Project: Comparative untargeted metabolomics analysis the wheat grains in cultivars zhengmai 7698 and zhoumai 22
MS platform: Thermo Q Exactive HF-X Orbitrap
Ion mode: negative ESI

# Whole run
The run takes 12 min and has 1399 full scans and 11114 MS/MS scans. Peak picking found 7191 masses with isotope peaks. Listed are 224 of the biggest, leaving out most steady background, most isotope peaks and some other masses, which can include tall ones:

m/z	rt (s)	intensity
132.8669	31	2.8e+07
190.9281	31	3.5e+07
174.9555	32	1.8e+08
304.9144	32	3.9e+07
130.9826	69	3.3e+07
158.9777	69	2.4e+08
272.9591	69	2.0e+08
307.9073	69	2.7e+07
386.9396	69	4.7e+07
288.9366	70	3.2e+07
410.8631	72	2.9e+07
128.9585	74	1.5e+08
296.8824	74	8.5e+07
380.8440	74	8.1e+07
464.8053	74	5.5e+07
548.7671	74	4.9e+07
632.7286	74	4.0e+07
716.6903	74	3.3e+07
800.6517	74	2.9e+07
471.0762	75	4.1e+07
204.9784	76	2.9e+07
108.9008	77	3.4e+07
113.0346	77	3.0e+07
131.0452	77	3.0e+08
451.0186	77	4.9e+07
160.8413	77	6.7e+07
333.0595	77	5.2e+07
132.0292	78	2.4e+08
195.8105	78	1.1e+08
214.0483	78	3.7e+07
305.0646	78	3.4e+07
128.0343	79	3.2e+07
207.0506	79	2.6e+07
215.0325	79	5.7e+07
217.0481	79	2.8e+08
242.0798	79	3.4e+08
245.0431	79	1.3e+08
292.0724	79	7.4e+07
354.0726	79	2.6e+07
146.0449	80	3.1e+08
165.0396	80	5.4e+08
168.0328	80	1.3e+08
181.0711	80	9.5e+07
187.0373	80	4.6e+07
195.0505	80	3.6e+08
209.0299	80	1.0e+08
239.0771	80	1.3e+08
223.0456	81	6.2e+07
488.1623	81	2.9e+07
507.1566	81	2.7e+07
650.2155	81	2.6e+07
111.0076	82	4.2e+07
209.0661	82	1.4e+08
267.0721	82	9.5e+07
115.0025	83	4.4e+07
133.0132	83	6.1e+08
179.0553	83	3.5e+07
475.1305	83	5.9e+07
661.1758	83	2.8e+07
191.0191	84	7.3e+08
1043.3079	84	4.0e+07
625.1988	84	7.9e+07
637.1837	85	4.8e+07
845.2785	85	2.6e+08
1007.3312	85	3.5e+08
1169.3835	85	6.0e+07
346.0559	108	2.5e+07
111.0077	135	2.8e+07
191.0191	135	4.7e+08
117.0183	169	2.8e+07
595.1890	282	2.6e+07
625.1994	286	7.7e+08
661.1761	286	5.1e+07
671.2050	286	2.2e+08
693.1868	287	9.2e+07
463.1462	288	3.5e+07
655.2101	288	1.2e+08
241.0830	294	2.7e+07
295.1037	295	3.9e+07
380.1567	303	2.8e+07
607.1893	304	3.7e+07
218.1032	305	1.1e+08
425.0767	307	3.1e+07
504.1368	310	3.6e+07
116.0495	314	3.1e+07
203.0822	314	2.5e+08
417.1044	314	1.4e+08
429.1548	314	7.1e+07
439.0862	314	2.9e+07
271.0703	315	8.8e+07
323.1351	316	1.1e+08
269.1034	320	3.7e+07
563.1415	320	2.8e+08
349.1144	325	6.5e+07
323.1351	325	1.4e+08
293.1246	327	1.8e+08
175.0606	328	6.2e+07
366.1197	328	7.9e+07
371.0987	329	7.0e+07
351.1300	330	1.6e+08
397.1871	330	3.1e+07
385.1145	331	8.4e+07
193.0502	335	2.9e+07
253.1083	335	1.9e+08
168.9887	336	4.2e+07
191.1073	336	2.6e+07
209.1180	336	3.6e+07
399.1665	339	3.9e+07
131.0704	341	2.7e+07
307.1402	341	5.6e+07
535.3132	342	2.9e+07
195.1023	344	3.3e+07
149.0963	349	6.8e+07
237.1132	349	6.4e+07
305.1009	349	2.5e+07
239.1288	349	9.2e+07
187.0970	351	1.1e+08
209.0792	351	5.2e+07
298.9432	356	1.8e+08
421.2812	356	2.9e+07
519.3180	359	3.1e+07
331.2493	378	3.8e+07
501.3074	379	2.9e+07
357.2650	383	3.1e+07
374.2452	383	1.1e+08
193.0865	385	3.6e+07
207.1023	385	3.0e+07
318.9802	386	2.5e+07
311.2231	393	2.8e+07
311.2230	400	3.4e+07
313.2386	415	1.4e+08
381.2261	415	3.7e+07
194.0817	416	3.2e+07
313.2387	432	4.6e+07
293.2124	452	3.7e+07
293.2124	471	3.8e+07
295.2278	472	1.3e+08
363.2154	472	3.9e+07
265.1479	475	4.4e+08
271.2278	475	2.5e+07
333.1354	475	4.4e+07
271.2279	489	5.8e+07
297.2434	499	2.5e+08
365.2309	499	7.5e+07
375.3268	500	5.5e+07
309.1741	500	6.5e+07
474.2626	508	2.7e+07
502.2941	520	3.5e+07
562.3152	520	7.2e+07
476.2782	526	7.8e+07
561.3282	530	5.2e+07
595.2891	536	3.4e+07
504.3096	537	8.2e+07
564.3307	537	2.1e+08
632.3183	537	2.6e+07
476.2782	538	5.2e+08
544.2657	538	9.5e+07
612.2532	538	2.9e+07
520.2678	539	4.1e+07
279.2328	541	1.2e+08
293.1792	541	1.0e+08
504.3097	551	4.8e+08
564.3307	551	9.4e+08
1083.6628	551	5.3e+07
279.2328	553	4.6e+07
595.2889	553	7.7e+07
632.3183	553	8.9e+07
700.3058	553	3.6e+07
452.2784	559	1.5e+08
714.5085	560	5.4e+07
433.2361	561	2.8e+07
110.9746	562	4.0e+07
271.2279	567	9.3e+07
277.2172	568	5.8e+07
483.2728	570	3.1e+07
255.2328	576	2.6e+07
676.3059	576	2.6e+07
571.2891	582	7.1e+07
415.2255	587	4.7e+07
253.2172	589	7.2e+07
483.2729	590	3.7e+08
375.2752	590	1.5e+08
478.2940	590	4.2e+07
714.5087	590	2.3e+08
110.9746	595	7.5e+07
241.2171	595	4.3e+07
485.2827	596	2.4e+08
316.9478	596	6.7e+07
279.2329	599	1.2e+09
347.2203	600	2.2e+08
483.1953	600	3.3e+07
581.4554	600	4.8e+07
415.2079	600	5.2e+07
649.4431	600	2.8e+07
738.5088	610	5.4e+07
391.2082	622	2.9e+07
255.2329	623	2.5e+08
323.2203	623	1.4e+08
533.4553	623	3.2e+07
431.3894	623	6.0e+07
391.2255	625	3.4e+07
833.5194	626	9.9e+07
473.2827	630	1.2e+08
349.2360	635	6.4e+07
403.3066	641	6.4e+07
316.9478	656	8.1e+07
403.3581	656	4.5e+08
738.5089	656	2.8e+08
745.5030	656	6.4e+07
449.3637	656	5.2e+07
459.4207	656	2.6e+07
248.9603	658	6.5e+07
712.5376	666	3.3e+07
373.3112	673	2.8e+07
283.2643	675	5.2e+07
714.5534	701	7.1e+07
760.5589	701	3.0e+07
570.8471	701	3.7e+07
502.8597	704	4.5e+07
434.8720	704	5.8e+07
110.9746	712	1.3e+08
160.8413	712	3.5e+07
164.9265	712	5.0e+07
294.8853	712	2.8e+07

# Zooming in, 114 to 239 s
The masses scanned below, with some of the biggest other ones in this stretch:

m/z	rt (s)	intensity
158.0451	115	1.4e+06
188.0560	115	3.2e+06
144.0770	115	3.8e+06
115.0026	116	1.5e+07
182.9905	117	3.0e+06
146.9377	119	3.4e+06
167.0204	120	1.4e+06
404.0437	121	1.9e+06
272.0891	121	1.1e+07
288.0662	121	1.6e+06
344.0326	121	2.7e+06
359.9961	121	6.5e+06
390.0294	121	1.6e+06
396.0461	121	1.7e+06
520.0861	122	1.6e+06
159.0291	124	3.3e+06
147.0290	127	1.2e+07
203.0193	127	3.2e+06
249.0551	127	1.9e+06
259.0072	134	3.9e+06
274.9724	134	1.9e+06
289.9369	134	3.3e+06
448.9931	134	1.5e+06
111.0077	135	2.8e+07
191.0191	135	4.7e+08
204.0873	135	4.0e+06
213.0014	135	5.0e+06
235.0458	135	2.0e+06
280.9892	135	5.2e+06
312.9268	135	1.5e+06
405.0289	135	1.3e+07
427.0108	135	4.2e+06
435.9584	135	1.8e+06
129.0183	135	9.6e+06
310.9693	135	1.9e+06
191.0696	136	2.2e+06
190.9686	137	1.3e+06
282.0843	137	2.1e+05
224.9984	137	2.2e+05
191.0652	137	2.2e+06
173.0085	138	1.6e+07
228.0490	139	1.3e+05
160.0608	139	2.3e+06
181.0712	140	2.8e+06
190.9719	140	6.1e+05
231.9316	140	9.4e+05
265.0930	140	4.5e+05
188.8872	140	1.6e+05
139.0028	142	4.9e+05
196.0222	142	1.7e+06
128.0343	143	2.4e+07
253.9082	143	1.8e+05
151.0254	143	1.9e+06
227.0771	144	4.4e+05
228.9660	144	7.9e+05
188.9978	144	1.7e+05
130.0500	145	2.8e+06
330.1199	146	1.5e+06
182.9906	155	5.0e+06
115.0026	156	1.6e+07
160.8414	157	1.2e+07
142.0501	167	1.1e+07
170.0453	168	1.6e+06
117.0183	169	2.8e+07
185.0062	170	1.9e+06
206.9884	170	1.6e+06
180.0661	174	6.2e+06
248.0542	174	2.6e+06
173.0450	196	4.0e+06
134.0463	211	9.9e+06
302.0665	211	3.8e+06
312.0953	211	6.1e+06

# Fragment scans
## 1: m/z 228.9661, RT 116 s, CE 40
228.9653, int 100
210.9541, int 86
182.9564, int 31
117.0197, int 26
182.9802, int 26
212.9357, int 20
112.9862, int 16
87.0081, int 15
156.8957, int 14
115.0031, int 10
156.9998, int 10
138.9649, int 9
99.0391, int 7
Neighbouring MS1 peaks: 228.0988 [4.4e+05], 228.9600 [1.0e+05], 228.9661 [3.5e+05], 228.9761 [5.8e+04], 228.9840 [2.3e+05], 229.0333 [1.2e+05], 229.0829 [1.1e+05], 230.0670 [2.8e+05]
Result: Reads as inorganic or metal-containing ion. The spectrum may be mixed.

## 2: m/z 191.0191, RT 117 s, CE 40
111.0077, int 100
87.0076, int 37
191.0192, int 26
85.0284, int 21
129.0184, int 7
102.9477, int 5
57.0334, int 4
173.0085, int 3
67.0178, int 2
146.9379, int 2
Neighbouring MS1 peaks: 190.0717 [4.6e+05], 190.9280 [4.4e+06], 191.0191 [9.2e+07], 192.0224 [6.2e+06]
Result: [M-H]-, C6H8O7, O=C(O)CC(O)(CC(=O)O)C(=O)O, Citric acid [level 2]. Belongs to Carboxylic acids and derivatives.
Assigned peaks:
191.0192 C6H7O7- (precursor)
173.0085 C6H5O6- (loss of H2O)
129.0184 C5H5O4- (loss of CH2O3)
111.0077 C5H3O3- (loss of CH4O4)
87.0076 C3H3O3- (loss of C3H4O4)
85.0284 C4H5O2- (loss of C2H2O5)
57.0334 C3H5O- (loss of C3H2O6)

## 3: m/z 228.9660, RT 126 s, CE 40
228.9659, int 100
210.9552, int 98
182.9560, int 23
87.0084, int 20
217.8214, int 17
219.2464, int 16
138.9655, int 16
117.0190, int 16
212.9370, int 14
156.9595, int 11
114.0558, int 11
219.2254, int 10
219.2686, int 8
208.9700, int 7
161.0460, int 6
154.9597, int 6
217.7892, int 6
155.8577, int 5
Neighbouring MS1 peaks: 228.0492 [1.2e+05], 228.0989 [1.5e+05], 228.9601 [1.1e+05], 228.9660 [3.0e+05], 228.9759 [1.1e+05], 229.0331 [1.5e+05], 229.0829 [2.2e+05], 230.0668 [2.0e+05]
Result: Reads as inorganic or metal-containing ion. The spectrum may be mixed.

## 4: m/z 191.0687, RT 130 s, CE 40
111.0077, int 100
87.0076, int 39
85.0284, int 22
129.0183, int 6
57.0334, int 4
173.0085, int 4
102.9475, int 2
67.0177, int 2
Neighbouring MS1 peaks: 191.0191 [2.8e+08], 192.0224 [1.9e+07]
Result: Best ion formula, uncertain: C6H11N2O5-. The spectrum may be mixed.
Assigned peaks:
129.0183 C5H5O4- (loss of CH6N2O)
111.0077 C5H3O3-
87.0076 C3H3O3- (loss of C3H8N2O2)
85.0284 C4H5O2- (loss of C2H6N2O3)
57.0334 C3H5O- (loss of C3H6N2O4)

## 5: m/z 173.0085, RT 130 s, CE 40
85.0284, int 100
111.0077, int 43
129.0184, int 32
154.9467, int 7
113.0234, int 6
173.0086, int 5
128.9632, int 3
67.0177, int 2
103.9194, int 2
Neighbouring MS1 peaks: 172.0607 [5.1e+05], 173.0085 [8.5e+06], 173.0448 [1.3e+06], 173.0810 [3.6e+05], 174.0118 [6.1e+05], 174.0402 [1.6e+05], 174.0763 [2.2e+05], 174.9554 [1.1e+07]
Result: This mass peaks at the same time as that of scan 2, and the two masses fit one molecule, C6H8O7, as [M-H]- there and [M-H-H2O]- here. Without that clue: Likely Aconitic acid, O=C(O)C=C(CC(=O)O)C(=O)O (C6H6O6, [M-H]-). Class: Carboxylic acids and derivatives.
Possible structures for C6H6O6 [M-H]- (probability):
Aconitic acid, O=C(O)C=C(CC(=O)O)C(=O)O 0.87
other 0.13
Assigned peaks:
173.0086 C6H5O6- (precursor)
129.0184 C5H5O4- (loss of CO2)
111.0077 C5H3O3- (loss of CH2O3)
85.0284 C4H5O2- (loss of C2O4)

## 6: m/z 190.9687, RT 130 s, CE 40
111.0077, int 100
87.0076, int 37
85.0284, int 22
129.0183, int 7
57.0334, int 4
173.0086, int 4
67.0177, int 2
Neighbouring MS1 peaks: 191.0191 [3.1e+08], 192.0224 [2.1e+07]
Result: No confident match or formula. The spectrum may be mixed.

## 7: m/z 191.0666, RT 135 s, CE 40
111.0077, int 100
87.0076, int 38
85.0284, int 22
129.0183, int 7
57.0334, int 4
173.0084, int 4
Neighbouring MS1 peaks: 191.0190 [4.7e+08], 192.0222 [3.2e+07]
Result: Best ion formula, uncertain: C6H11N2O5-. The spectrum may be mixed.
Assigned peaks:
129.0183 C5H5O4- (loss of CH6N2O)
111.0077 C5H3O3-
87.0076 C3H3O3- (loss of C3H8N2O2)
85.0284 C4H5O2- (loss of C2H6N2O3)
57.0334 C3H5O- (loss of C3H6N2O4)

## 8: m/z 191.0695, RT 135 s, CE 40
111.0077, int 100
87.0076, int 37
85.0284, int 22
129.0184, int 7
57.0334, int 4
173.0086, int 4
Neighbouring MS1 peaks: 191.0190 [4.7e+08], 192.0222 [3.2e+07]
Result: No confident match or formula. The spectrum may be mixed.

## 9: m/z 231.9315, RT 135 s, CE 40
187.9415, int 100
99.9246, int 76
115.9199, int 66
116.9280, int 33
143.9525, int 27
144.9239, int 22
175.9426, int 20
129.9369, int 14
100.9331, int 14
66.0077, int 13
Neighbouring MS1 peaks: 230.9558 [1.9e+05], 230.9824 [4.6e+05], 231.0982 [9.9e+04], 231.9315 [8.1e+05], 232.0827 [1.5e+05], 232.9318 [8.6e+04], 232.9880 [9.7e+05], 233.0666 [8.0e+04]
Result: Reads as inorganic or metal-containing ion.

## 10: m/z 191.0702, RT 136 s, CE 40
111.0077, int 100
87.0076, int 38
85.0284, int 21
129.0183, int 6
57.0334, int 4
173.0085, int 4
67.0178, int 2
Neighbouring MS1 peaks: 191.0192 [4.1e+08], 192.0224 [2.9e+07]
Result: No annotation. The spectrum may be mixed.

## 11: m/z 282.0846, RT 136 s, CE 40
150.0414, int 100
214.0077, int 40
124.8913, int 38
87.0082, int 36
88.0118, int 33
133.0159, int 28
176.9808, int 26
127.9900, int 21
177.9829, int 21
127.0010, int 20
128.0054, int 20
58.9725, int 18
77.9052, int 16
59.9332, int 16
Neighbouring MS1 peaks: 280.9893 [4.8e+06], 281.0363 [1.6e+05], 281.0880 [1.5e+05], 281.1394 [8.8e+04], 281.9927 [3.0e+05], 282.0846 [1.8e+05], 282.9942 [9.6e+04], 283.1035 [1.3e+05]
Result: Mass differences fit C5H8O4 to 150.0414. The spectrum may be mixed.

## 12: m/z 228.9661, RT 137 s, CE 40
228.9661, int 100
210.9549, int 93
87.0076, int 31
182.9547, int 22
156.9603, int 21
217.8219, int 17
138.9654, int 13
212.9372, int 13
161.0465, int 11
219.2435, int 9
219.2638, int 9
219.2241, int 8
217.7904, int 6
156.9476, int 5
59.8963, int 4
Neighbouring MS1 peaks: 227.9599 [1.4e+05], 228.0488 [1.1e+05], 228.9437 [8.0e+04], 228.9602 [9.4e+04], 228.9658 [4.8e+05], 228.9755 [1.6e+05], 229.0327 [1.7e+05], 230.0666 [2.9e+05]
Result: Reads as inorganic or metal-containing ion. The spectrum may be mixed.

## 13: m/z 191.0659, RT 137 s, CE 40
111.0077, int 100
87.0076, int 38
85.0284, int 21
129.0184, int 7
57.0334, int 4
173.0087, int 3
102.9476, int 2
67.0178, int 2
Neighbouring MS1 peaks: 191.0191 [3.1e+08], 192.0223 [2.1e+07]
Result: Unknown. The spectrum may be mixed.

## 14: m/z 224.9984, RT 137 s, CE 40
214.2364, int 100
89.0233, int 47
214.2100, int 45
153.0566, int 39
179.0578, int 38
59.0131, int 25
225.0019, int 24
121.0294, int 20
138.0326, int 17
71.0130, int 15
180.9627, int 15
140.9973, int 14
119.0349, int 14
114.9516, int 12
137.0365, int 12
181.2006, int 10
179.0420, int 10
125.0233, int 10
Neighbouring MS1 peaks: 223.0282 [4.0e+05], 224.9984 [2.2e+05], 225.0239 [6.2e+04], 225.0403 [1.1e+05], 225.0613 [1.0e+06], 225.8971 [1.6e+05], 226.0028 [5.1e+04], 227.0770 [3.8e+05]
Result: Not annotated. The spectrum may be mixed.

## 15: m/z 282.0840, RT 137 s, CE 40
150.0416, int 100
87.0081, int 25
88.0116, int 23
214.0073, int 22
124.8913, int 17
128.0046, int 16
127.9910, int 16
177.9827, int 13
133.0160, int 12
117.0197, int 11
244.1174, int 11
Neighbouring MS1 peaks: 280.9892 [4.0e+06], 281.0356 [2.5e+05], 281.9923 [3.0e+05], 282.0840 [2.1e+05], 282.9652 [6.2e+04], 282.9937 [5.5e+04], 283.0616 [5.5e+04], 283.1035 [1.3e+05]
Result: Tentatively Guanosine, Nc1nc2c(ncn2C2OC(CO)C(O)C2O)c(=O)[nH]1 or a related isomer (C10H13N5O5, [M-H]-). Class: Purine nucleosides. The spectrum may be mixed.
Assigned peaks:
150.0416 C5H4N5O- (loss of C5H8O4)
87.0081 C3H3O3- (loss of C7H9N5O2)

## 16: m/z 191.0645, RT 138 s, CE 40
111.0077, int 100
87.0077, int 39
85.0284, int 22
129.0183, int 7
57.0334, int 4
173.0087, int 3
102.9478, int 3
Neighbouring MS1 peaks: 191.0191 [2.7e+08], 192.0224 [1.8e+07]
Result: Unknown. The spectrum may be mixed.

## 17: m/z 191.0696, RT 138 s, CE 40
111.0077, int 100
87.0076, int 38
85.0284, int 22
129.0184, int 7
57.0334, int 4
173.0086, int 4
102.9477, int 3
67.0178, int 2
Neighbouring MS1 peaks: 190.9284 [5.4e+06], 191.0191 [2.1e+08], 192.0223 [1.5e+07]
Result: No confident match or formula. The spectrum may be mixed.

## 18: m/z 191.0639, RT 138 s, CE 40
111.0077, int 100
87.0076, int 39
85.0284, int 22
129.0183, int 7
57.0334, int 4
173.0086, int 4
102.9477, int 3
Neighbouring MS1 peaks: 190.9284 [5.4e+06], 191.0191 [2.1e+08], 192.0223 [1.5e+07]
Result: No annotation. The spectrum may be mixed.

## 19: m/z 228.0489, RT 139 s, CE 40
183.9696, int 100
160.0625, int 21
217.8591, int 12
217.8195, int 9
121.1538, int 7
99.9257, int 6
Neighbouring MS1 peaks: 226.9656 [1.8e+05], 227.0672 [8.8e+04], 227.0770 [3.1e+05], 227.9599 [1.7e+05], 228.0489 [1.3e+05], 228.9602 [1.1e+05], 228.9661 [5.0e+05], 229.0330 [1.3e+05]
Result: Reads as inorganic or metal-containing ion. The spectrum may be mixed.

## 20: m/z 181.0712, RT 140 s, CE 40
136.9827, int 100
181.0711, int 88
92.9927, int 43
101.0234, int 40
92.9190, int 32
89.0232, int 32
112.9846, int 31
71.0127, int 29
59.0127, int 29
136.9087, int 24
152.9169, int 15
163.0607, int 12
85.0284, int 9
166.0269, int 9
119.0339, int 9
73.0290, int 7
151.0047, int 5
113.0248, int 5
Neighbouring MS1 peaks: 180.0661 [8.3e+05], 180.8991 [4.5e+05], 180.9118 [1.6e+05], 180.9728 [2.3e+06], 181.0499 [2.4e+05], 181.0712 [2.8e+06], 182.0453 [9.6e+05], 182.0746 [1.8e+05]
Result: The ion is C6H13O6-. The spectrum may be mixed.

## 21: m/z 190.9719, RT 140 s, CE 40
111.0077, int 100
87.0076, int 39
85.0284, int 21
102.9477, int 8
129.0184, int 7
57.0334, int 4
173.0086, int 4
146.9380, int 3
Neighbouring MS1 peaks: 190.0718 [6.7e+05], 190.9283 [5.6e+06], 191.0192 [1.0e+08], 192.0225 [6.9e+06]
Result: Unassigned. The spectrum may be mixed.

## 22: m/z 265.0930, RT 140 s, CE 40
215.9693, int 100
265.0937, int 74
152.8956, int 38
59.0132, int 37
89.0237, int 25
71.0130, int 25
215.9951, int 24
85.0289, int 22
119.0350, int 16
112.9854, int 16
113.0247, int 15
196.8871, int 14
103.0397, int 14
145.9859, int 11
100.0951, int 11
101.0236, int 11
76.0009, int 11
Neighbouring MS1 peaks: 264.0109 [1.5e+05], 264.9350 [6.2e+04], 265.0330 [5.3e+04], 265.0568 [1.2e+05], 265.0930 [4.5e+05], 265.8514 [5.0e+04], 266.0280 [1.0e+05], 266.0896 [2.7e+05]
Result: Mass differences fit C6H10O4 to 119.0350, C6H10O5 to 103.0397, C6H12O6 to 85.0289.

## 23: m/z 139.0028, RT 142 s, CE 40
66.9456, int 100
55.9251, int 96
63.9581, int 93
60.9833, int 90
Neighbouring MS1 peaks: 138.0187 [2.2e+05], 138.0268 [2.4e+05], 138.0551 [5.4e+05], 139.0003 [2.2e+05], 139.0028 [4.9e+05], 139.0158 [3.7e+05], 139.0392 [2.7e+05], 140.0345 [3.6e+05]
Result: Reads as inorganic or metal-containing ion. The spectrum may be mixed.

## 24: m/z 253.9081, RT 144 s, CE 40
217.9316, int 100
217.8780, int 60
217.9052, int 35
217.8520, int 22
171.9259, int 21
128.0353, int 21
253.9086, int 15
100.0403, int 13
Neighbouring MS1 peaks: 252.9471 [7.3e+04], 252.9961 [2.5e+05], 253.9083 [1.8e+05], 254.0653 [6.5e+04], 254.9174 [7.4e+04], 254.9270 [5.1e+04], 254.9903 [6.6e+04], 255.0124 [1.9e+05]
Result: Reads as inorganic or metal-containing ion.

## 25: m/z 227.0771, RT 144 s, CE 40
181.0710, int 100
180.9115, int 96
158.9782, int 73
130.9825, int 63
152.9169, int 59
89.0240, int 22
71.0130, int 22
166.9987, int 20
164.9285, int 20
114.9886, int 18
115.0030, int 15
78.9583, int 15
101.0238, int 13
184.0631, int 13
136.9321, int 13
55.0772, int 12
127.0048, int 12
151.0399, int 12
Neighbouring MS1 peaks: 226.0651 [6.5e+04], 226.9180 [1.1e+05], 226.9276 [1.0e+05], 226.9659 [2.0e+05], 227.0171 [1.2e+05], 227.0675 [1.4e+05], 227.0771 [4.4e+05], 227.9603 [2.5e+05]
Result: The ion is C7H15O8-. This scan alone may not settle the call. Some main peaks are unassigned, so the spectrum may be mixed. The spectrum may be mixed.

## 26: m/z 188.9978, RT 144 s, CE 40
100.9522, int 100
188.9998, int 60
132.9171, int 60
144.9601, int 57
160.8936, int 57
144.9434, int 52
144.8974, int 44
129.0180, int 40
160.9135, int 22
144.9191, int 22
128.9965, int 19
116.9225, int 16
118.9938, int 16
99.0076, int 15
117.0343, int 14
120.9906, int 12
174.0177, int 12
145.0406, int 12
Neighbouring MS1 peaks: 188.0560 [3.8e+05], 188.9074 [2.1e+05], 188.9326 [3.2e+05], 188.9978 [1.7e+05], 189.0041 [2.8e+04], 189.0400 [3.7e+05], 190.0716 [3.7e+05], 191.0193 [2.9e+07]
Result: Reads as inorganic or metal-containing ion. The spectrum may be mixed.

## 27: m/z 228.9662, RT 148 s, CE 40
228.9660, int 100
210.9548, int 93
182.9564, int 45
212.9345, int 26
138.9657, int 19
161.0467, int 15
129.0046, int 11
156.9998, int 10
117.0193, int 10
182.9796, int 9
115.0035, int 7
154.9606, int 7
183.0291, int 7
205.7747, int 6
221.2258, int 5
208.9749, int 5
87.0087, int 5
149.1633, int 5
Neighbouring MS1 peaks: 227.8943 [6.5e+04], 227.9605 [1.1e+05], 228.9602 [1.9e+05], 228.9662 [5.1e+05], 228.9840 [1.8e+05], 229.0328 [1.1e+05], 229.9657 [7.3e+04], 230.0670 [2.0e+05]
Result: Reads as inorganic or metal-containing ion. The spectrum may be mixed.

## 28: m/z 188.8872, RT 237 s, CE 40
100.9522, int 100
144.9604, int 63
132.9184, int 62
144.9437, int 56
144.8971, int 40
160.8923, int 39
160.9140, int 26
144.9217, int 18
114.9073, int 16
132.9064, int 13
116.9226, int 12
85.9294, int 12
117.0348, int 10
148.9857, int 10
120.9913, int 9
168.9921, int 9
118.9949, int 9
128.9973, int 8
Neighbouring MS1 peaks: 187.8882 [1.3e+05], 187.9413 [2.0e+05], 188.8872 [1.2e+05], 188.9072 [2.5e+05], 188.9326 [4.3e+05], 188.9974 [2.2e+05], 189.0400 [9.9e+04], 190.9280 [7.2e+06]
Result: Reads as inorganic or metal-containing ion. The spectrum may be mixed.

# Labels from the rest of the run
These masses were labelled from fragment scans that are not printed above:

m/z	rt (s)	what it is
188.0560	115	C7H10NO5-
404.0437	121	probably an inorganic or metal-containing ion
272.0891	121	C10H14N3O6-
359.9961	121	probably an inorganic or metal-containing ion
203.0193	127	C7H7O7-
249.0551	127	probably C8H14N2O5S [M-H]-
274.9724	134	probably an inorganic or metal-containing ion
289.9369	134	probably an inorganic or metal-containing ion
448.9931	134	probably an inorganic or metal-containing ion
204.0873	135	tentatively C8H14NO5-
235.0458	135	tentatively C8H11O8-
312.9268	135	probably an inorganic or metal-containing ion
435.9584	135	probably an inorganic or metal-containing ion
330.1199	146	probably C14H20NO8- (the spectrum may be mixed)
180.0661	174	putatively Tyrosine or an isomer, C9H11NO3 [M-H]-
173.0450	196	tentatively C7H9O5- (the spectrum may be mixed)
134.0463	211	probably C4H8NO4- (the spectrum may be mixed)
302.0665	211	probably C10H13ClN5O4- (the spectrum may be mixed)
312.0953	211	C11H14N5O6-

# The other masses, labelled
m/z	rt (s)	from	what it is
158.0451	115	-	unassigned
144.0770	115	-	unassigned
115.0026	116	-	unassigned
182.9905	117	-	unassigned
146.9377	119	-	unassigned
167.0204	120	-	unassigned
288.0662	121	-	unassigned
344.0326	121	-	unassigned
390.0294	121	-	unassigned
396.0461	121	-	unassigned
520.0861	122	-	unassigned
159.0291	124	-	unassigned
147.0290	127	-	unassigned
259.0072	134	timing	probably [M-H+HCOONa]- of the molecule that gives 191.0191 (putatively Citric acid)
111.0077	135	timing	probably an in-source fragment of the molecule that gives 191.0191 (putatively Citric acid)
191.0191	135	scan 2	putatively Citric acid, C6H8O7 [M-H]-
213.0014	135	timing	probably [M+Na-2H]- of the molecule that gives 191.0191 (putatively Citric acid)
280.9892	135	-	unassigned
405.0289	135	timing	probably [2M+Na-2H]- of the molecule that gives 191.0191 (putatively Citric acid)
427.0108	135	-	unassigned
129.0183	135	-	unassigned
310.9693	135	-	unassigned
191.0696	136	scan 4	tentatively C6H11N2O5- (the spectrum may be mixed)
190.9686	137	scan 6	unassigned
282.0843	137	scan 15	tentatively Guanosine or an isomer, C10H13N5O5 [M-H]- (the spectrum may be mixed)
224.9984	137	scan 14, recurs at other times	unassigned (perhaps background, or a peak's tail)
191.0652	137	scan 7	tentatively C6H11N2O5- (the spectrum may be mixed)
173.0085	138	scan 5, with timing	likely Aconitic acid, C6H6O6 [M-H]-, though it may just be [M-H-H2O]- of the molecule that gives 191.0191 (putatively Citric acid)
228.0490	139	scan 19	probably an inorganic or metal-containing ion
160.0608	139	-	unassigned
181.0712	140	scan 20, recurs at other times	probably C6H13O6- (the spectrum may be mixed) (perhaps background, or a peak's tail)
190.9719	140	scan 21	unassigned
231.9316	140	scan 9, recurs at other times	probably an inorganic or metal-containing ion (perhaps background, or a peak's tail)
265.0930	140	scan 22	unassigned
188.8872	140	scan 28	probably an inorganic or metal-containing ion
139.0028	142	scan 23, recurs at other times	probably an inorganic or metal-containing ion (perhaps background, or a peak's tail)
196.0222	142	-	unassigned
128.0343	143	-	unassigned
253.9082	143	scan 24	probably an inorganic or metal-containing ion
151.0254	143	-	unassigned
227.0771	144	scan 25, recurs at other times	probably C7H15O8- (the spectrum may be mixed) (perhaps background, or a peak's tail)
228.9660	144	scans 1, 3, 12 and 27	probably an inorganic or metal-containing ion
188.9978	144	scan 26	probably an inorganic or metal-containing ion
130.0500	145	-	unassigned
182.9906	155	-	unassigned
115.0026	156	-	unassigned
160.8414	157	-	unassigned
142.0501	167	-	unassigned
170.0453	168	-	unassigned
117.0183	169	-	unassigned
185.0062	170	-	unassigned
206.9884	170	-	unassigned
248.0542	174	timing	probably [M-H+HCOONa]- of the molecule that gives 180.0661 (putatively Tyrosine or an isomer)

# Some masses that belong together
- At 135 s, 5 masses probably come from one molecule, putatively Citric acid (C6H8O7): 191.0191 [M-H]-, 213.0014 [M+Na-2H]-, 259.0072 [M-H+HCOONa]-, 405.0289 [2M+Na-2H]- and 111.0077 fragment.
- At 174 s, 2 masses probably come from one molecule, putatively Tyrosine or an isomer (C9H11NO3): 180.0661 [M-H]- and 248.0542 [M-H+HCOONa]-.